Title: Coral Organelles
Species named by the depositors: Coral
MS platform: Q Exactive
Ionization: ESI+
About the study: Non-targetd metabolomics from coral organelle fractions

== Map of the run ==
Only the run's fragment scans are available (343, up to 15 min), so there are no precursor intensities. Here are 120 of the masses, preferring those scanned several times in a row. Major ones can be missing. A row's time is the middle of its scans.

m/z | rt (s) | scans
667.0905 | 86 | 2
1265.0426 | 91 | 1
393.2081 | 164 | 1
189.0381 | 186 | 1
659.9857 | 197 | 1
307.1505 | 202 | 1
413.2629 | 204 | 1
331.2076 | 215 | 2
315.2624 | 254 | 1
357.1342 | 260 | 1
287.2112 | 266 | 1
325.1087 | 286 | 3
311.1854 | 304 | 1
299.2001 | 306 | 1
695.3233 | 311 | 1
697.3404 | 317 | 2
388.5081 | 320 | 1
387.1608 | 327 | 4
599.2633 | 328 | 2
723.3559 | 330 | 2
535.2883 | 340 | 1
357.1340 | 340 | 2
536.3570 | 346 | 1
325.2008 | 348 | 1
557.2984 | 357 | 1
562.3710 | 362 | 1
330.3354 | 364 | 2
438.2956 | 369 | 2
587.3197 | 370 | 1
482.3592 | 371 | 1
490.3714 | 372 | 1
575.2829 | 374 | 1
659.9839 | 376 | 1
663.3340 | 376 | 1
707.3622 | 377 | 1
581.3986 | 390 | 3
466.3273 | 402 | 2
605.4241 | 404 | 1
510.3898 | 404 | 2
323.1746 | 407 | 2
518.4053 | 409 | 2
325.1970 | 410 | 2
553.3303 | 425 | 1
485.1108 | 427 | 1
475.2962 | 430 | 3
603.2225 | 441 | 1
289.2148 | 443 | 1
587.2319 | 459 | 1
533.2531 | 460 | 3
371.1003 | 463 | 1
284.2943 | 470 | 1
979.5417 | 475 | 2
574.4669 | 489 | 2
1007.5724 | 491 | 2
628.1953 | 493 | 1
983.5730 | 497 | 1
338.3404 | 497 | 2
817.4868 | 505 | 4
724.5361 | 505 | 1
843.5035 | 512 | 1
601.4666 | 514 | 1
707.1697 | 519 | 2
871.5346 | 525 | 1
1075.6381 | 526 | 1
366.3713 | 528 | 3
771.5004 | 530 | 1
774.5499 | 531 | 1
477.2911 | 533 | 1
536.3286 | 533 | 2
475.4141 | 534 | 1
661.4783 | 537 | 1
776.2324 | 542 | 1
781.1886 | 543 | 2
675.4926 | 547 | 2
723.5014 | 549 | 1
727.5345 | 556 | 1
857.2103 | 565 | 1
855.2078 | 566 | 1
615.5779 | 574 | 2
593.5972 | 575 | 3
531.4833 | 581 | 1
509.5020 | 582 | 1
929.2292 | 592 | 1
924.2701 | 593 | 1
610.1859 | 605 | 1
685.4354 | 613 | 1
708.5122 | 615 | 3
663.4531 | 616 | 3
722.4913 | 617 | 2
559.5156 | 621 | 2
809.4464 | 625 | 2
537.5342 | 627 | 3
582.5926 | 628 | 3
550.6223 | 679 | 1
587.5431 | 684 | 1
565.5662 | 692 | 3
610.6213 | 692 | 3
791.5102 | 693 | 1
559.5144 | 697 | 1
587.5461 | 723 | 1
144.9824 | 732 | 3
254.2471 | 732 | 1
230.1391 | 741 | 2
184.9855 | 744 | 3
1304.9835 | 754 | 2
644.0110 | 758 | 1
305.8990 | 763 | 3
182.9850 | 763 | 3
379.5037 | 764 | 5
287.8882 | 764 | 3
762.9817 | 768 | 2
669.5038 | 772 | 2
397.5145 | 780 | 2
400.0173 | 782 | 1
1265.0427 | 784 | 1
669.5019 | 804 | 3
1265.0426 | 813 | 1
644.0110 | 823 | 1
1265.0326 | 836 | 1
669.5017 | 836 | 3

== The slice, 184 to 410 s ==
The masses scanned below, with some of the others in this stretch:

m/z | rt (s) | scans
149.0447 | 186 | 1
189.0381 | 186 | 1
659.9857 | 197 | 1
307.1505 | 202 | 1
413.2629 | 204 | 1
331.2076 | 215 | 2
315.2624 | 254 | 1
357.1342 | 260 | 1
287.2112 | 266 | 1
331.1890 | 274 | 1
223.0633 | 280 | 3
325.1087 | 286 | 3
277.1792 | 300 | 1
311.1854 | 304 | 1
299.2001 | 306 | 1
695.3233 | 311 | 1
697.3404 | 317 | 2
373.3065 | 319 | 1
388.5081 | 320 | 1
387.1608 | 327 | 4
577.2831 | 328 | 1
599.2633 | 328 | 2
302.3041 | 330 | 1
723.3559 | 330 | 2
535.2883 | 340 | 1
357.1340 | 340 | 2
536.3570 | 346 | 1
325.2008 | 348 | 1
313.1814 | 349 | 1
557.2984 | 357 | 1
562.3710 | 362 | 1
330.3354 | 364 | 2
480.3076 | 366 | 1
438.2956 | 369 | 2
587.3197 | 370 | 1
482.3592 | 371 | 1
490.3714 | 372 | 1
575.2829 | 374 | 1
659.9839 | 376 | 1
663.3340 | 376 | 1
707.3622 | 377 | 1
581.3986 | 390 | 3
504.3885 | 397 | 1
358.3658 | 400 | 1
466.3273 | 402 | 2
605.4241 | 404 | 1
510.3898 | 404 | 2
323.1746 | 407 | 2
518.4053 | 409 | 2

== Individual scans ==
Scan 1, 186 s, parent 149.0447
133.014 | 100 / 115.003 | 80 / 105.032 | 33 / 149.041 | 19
C5H9O5+; most likely C5H8O5 as [M+H]+. No structure assigned. (p = 0.77).
Assigned peaks: 115.003: C4H3O4+; 133.014: C4H5O5+
Candidates for C5H8O5 [M+H]+, with the chance of each: 0.27 Ribono-1,4-lactone, O=C1OC(CO)C(O)C1O; 0.73 other

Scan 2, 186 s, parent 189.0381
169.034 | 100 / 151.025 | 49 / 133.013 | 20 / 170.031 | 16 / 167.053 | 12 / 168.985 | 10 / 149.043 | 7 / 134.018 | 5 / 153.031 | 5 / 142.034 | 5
Best ion formula, uncertain: C5H10NaO6+. Another ion of the same compound would help confirm this. Much of the strong signal is not assigned to this ion.

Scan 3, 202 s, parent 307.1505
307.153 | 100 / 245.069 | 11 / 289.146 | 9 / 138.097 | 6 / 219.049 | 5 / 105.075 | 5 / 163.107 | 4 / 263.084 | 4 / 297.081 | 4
Best ion formula, uncertain: C15H24NaO5+. This scan alone may not settle the call.

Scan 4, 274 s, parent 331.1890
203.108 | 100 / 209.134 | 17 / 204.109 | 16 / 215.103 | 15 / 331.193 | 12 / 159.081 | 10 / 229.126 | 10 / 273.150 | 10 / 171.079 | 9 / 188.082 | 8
Best ion formula, uncertain: C20H27O4+. This scan alone may not settle the call.

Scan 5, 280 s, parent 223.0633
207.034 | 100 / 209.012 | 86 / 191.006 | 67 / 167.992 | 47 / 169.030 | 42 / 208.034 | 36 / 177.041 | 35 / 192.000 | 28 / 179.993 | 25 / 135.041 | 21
Reads as metal adduct ion. (p = 0.67)

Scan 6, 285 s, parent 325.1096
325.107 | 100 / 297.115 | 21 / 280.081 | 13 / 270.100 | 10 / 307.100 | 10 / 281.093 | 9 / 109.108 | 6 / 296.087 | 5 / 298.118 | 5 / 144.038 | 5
Precursor loses H2O to 307.100, CO to 297.115. No formula scored well. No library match.

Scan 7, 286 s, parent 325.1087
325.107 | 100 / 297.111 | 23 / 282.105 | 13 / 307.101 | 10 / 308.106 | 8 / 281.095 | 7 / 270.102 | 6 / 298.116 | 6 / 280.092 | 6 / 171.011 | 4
Best ion formula, uncertain: C19H17O5+. This scan alone may not settle the call.

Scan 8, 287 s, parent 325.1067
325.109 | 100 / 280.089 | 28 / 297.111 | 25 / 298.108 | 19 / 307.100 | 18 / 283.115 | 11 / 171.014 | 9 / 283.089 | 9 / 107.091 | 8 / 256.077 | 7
Precursor loses CO to 297.111. No formula scored well. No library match.

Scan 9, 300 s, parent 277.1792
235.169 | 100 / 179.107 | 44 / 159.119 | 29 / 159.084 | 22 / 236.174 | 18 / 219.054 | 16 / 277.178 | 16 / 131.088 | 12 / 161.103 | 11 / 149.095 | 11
Best ion formula, uncertain: C17H25O3+. (p = 0.53).
Assigned peaks: 149.095: C10H13O+; 179.107: C11H15O2+; 235.169: C15H23O2+; 277.178: C17H25O3+ precursor
Candidates for C17H24O3 [M+H]+, with the chance of each: 0.20 C=C1C(C2C(CCC(C)=O)C2(C)C)=CCC1OC(C)=O; 0.80 other

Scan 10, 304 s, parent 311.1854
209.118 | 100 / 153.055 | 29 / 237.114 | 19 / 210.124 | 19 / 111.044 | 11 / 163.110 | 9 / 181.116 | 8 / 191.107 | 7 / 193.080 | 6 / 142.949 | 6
Best ion formula, uncertain: C17H27O5+. This spectrum alone may not be enough to confirm it. (p = 0.54).
Assigned peaks: 111.044: C6H7O2+; 153.055: C8H9O3+; 191.107: C12H15O2+; 209.118: C12H17O3+

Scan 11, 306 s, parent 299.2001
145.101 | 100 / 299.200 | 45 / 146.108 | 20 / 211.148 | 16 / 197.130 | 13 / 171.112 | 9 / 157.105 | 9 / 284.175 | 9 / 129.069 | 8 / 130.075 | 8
Best ion formula, uncertain: C20H27O2+. (p = 0.57).
Assigned peaks: 129.069: C10H9+; 145.101: C11H13+; 146.108: C11H14+•; 211.148: C16H19+; 299.200: C20H27O2+ precursor

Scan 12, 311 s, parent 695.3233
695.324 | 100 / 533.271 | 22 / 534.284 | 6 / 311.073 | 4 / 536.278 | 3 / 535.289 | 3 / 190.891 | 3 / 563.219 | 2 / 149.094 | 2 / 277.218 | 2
The ion is C33H52NaO14+. This scan alone may not settle the call. (p = 0.91).
Assigned peaks: 149.094: C8H14NaO+; 311.073: C12H16NaO8+; 533.271: C27H42NaO9+; 534.284: C29H42O9+•; 536.278: C32H40O7+•; 695.324: C33H52NaO14+ precursor

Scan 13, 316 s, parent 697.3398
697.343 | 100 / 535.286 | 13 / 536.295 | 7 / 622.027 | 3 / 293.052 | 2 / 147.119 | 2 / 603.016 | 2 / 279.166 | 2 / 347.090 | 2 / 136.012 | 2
Best ion formula, uncertain: C33H54NaO14+. This scan alone may not settle the call.

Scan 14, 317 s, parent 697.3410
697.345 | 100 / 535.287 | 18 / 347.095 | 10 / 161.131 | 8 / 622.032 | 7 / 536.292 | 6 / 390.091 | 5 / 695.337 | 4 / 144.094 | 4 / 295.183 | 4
Best ion formula, uncertain: C33H54NaO14+.

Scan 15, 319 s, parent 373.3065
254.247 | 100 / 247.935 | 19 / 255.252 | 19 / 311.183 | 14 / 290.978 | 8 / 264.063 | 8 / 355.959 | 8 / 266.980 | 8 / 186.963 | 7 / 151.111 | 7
C20H41N2O4+; most likely C20H40N2O4 as [M+H]+. No structure assigned. (p = 0.71).
Assigned peaks: 254.247: C16H32NO+
Candidates for C20H40N2O4 [M+H]+, with the chance of each: 0.39 CCCCCCCCCCCCCC(=O)NCCN(CCO)CC(=O)O; 0.61 other

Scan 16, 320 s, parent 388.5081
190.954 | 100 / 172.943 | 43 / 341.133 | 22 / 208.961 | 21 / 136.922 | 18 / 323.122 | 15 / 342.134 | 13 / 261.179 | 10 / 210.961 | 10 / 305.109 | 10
Reads as inorganic or metal-containing ion. (p = 0.80)

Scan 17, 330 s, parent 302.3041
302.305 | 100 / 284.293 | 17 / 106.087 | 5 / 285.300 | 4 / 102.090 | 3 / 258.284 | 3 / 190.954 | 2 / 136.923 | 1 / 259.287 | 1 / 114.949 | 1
The ion is C18H40NO2+. This scan alone may not settle the call.

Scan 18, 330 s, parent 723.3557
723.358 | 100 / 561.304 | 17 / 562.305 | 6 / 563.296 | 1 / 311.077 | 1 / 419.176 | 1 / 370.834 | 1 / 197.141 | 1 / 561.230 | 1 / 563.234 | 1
C35H56NaO14+; most likely C35H56O14 as [M+Na]+. No structure assigned. This scan alone may not settle the call. (p = 0.85).
Assigned peaks: 311.077: C14H15O8+; 419.176: C15H31O13+; 561.230: C27H38NaO11+; 561.304: C29H46NaO9+; 563.234: C25H39O14+; 723.358: C35H56NaO14+ precursor

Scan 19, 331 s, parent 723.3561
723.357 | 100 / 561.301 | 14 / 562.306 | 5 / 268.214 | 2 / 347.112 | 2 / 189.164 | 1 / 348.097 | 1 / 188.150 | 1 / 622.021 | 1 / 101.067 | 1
Best ion formula, uncertain: C35H56NaO14+.

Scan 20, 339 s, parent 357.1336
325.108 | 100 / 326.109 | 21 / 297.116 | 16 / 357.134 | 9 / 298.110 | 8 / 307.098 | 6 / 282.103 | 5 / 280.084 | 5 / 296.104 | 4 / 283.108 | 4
Best ion formula, uncertain: C20H21O6+. This scan alone may not settle the call. (p = 0.78).
Assigned peaks: 307.098: C19H15O4+; 325.108: C19H17O5+; 357.134: C20H21O6+ precursor

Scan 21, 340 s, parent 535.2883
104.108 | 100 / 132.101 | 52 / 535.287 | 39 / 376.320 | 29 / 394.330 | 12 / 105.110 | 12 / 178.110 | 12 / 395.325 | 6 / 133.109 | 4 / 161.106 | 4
Best ion formula, uncertain: C27H44NaO9+. This scan alone may not settle the call. Much of the strong signal is not assigned to this ion.

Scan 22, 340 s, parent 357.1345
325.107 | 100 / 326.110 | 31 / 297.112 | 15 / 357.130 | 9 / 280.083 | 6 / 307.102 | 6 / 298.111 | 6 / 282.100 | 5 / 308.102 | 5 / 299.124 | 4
Best ion formula, uncertain: C20H21O6+. This scan alone may not settle the call. (p = 0.74).
Assigned peaks: 297.112: C18H17O4+; 325.107: C19H17O5+; 357.130: C20H21O6+ precursor

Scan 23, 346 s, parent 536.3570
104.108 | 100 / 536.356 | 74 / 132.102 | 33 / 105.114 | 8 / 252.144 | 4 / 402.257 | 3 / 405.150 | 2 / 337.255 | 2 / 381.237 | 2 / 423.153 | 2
Best ion formula, uncertain: C30H50NO7+.

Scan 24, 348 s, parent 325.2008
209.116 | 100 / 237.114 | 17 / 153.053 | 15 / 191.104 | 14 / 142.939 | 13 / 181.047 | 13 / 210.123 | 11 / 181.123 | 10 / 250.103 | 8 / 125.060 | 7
Best ion formula, uncertain: C18H29O5+. This scan alone may not settle the call.

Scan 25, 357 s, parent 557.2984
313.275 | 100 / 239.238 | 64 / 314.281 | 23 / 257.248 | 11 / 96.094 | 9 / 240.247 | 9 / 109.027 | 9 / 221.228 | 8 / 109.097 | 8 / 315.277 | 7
The ion is C25H49O11S+.

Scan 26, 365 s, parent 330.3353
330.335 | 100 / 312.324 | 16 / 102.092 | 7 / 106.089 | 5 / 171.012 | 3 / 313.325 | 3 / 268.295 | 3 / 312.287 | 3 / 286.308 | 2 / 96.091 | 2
The ion is C20H44NO2+.

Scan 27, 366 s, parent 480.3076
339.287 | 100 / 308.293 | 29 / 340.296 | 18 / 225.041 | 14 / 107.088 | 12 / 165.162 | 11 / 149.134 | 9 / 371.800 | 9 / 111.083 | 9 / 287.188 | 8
Best ion formula, uncertain: C23H47NO7P+.

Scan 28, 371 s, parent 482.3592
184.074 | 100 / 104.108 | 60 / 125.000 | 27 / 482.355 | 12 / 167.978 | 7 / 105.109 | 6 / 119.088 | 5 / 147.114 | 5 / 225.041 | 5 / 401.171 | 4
Probably LPC O-16:0, C24H52NO6P, as [M+H]+. This scan alone may not settle the call. (p = 0.70).
Assigned peaks: 125.000: C2H6O4P+; 184.074: C5H15NO4P+; 482.355: C24H53NO6P+ precursor

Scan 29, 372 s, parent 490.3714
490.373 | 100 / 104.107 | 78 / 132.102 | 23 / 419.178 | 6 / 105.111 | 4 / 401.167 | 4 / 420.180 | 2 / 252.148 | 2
Candidate ion formulas, none certain: C30H52NO2S+, score 0.54. If right, neutral C30H51NO2S, [M+H]+. Under C30H52NO2S+: fragments: 132.102 C6H14NO2+, 104.107 C5H14NO+. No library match.

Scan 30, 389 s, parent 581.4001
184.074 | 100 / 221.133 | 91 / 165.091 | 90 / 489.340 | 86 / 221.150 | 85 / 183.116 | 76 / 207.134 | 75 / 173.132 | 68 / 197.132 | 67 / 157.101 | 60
Low-mass fragments fit 173.132 C13H17+, 165.091 C10H13O2+, 157.101 C12H13+. No formula scored well. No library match.

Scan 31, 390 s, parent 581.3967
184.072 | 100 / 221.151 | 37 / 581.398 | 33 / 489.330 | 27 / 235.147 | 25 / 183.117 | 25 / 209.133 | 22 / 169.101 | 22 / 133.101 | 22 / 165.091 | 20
Low-mass fragments fit 169.101 C13H13+, 133.101 C10H13+. No formula scored well. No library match.

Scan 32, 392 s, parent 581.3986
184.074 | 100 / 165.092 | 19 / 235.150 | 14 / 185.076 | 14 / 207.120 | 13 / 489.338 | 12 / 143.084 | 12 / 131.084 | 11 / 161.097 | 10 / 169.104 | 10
No formula scored well. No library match.

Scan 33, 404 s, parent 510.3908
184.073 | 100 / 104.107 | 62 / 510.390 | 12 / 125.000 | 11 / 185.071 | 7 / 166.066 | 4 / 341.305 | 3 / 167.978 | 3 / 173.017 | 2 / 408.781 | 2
Probably LPC O-18:0, C26H56NO6P, as [M+H]+. (p = 0.74).
Assigned peaks: 104.107: C5H14NO+; 125.000: C2H6O4P+; 184.073: C5H15NO4P+; 510.390: C26H57NO6P+ precursor

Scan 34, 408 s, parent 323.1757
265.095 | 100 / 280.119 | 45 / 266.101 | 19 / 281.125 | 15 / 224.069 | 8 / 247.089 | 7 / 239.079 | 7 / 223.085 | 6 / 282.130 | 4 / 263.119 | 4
The ion is C20H23N2O2+. This scan alone may not settle the call.

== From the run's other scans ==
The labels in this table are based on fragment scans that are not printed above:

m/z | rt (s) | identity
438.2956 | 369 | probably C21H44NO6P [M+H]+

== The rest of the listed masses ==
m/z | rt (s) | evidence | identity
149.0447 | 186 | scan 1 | probably C5H8O5 [M+H]+
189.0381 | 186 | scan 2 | tentatively C5H10NaO6+ (the spectrum may be mixed)
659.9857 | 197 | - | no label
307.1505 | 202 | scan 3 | tentatively C15H24NaO5+
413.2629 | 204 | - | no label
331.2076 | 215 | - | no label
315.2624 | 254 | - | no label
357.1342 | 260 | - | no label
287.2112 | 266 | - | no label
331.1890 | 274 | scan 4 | tentatively C20H27O4+
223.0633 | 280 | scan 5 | probably a metal adduct ion
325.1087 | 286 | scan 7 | tentatively C19H17O5+
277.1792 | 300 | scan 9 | tentatively C17H25O3+
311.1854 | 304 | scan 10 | tentatively C17H27O5+
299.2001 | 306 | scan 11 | tentatively C20H27O2+
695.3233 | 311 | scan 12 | probably C33H52NaO14+
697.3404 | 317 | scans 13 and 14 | tentatively C33H54NaO14+
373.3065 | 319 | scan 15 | probably C20H40N2O4 [M+H]+
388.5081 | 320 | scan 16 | probably an inorganic or metal-containing ion
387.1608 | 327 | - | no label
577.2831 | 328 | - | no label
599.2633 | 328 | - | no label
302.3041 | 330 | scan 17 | probably C18H40NO2+
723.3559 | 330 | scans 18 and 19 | probably C35H56O14 [M+Na]+
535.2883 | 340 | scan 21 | tentatively C27H44NaO9+ (the spectrum may be mixed)
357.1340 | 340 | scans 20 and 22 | tentatively C20H21O6+
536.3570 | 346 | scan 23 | tentatively C30H50NO7+
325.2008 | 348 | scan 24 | tentatively C18H29O5+
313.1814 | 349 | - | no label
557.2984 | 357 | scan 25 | probably C25H49O11S+
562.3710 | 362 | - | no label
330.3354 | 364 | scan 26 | probably C20H44NO2+
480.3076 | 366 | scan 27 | tentatively C23H47NO7P+
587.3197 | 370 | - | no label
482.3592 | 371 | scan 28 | likely LPC O-16:0, C24H52NO6P [M+H]+
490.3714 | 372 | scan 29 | no label
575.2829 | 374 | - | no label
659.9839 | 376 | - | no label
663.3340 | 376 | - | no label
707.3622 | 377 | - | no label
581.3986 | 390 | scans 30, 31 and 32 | no label
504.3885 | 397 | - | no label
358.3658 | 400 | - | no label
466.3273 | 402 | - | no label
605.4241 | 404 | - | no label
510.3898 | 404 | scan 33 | likely LPC O-18:0, C26H56NO6P [M+H]+
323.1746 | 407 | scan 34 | probably C20H23N2O2+
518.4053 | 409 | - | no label